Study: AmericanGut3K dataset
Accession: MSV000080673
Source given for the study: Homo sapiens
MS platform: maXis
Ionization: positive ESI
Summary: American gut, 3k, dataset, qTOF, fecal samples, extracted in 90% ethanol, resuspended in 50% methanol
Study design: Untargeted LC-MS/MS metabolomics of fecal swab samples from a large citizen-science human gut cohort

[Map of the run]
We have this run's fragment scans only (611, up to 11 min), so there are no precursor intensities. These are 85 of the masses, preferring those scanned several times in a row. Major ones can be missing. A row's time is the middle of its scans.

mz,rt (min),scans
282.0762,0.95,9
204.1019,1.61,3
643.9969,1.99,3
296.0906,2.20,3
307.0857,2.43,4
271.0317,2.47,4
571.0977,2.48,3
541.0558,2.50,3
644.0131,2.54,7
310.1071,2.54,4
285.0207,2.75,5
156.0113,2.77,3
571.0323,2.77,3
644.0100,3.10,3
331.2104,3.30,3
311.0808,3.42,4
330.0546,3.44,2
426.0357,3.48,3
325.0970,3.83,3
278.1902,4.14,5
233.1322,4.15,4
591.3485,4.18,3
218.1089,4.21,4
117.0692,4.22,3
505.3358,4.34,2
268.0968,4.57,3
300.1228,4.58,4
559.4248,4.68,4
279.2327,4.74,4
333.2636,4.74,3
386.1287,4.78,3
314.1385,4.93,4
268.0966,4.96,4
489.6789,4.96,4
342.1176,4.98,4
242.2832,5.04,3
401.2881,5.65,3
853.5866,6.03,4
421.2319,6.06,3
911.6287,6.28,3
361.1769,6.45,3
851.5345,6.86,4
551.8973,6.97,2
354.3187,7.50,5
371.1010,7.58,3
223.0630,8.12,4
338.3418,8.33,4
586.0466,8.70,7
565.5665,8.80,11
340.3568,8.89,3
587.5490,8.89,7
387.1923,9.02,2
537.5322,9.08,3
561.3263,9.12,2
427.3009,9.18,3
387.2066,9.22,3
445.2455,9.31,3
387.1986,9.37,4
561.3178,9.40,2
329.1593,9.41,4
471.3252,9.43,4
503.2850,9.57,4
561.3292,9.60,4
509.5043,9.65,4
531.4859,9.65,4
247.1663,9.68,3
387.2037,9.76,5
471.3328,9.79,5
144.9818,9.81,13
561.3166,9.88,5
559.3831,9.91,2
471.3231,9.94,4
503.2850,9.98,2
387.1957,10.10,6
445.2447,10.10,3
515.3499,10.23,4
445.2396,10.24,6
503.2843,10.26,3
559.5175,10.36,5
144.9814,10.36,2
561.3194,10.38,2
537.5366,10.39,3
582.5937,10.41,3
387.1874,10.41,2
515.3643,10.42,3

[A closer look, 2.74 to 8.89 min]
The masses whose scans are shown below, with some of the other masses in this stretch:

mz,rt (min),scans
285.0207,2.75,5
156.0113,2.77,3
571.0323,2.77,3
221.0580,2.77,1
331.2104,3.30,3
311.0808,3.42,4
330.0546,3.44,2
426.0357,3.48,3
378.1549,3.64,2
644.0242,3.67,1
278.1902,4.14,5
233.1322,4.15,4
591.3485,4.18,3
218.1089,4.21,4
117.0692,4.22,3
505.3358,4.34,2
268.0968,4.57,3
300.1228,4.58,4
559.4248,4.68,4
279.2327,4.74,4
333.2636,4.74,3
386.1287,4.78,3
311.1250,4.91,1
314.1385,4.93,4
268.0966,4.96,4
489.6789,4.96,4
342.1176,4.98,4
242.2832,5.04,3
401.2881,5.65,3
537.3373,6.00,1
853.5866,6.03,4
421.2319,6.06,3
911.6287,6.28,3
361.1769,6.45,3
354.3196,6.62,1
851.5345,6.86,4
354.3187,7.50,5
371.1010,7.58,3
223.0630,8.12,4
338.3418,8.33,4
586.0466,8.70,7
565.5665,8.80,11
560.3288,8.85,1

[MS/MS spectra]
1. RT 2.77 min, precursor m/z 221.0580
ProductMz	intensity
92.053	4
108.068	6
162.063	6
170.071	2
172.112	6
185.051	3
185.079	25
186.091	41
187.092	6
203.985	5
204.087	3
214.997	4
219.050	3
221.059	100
Likely formula C10H9ClN4 ([M+H]+, ion C10H10ClN4+). A better scan would help confirm this. Confidence 0.90.
Assigned peaks:
108.068 C6H8N2+•
170.071 C10H8N3+
186.091 C10H10N4+•
221.059 precursor

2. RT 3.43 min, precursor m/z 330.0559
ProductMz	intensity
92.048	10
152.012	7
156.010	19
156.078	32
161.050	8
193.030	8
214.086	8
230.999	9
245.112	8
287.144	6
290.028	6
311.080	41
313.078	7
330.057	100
No annotation.

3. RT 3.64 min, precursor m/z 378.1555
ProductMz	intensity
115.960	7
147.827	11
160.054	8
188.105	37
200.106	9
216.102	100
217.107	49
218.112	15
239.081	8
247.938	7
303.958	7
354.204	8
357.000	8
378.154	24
Best ion formula, uncertain: C19H24NO7+. A better scan would help confirm this. Confidence 0.70.
Assigned peaks:
200.106 C13H14NO+
216.102 C13H14NO2+
378.154 precursor

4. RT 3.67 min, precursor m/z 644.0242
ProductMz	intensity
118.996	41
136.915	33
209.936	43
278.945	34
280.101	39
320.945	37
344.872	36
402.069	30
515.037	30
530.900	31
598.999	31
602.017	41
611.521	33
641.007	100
No confident match or formula.

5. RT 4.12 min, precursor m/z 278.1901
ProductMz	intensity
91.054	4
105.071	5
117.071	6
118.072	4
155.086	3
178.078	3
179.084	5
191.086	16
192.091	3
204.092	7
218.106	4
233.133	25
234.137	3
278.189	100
Best ion formula, uncertain: C20H24N+. A better scan would help confirm this. Confidence 0.81.
Assigned peaks:
91.054 C7H7+
155.086 C12H11+
178.078 C14H10+•
191.086 C15H11+
204.092 C16H12+•
233.133 C18H17+
278.189 precursor

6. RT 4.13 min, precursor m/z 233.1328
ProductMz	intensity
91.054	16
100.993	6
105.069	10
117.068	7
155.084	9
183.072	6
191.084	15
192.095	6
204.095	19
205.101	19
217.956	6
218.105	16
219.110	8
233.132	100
Best ion formula, uncertain: C18H17+.

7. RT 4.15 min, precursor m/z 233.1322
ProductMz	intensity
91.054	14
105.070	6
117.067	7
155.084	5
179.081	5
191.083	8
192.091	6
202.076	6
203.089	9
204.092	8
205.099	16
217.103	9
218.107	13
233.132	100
Ion formula C18H17+; adduct and structure open. A better scan would help confirm this.

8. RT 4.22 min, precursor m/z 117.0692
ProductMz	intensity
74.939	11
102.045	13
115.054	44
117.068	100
Ion formula C9H9+; adduct and structure open. A better scan would help confirm this.

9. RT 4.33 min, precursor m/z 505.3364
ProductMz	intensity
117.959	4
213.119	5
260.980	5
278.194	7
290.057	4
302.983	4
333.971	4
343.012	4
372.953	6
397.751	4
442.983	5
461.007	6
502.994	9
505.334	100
Best ion formula, uncertain: C26H49O9+. A better scan would help confirm this.

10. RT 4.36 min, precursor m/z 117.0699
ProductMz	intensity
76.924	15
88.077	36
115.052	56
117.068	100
Ion formula C9H9+; adduct and structure open. A better scan would help confirm this. Much of the strong signal is not assigned to this ion.

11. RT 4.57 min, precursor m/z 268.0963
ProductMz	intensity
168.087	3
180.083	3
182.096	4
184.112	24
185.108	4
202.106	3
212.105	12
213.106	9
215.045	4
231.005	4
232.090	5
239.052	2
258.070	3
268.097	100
Best ion formula, uncertain: C16H14NO3+. Confidence 0.80. Likely class: Coumarins and derivatives.
Assigned peaks:
182.096 C13H12N+
184.112 C13H14N+
212.105 C14H14NO+
268.097 precursor

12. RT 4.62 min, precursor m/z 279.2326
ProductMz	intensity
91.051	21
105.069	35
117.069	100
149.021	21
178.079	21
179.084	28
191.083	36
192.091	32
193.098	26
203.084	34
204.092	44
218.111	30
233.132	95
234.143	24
Ion formula C18H31O2+; adduct and structure open. A better scan would help confirm this.

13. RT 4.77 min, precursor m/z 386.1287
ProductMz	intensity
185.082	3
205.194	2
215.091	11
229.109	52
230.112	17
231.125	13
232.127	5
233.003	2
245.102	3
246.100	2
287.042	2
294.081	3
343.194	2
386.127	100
Best ion formula, uncertain: C18H20N5O3S+. Confidence 0.68.
Chance of each structure for C18H19N5O3S [M+H]+:
Nc1ccc(S(=O)(=O)Nc2nc3ccccc3nc2N2CCOCC2)cc1 (0.24)
not listed (0.76)
Assigned peaks:
185.082 C10H9N4+
215.091 C11H11N4O+
229.109 C12H13N4O+
231.125 C14H17NO2+•
245.102 C12H13N4O2+
386.127 precursor

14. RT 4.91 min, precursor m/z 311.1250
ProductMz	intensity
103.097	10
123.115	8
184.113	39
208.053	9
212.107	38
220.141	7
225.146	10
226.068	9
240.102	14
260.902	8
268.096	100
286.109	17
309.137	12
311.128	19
Fragments with one fitting formula: 103.097 C3H11N4+. Tentative formulas, best first: C15H15N6O2+, score 0.10.

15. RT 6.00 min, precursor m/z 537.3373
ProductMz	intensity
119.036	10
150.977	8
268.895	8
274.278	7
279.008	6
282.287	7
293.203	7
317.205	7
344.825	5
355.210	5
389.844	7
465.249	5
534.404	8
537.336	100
Best ion formula, uncertain: C25H49N2O10+. Another ion of the same compound would help confirm this.

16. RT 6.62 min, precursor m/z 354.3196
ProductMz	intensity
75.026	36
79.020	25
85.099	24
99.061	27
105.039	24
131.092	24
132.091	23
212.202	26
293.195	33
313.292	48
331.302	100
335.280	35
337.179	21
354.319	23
No confident match or formula.

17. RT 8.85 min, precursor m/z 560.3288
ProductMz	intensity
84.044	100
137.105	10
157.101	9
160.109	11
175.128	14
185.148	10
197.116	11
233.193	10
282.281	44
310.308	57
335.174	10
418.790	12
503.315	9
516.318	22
Fragments with one fitting formula: 157.101 C12H13+, 84.044 C4H6NO+.

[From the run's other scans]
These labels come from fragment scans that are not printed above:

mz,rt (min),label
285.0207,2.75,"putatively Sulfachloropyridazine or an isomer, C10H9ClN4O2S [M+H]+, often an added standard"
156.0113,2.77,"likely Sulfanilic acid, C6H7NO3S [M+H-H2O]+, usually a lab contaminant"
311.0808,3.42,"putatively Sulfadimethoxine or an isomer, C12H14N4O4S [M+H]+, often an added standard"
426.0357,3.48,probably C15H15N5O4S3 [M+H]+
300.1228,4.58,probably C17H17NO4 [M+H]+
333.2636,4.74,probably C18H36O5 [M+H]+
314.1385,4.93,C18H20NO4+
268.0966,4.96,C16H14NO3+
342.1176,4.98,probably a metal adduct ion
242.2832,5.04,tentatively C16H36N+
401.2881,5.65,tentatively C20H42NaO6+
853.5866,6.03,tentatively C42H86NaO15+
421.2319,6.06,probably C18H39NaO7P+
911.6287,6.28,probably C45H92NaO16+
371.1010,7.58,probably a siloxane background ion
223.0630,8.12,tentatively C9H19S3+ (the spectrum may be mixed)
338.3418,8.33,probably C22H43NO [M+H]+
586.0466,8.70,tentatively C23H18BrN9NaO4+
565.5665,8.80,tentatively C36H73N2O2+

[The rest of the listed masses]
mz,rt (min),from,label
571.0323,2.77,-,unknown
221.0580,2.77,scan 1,probably C10H9ClN4 [M+H]+
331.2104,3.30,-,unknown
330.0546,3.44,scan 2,unknown
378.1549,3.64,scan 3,tentatively C19H24NO7+
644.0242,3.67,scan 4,unknown
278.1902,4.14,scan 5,tentatively C20H24N+
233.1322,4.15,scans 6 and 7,tentatively C18H17+
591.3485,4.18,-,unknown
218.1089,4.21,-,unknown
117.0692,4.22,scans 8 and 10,probably C9H9+
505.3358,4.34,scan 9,tentatively C26H49O9+
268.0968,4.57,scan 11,tentatively C16H14NO3+
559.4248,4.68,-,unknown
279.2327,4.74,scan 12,probably C18H31O2+
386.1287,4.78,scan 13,tentatively C18H20N5O3S+
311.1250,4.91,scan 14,unknown
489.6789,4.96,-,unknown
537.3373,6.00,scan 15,tentatively C25H49N2O10+
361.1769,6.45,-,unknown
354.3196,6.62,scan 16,unknown
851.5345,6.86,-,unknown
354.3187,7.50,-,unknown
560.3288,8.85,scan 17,unknown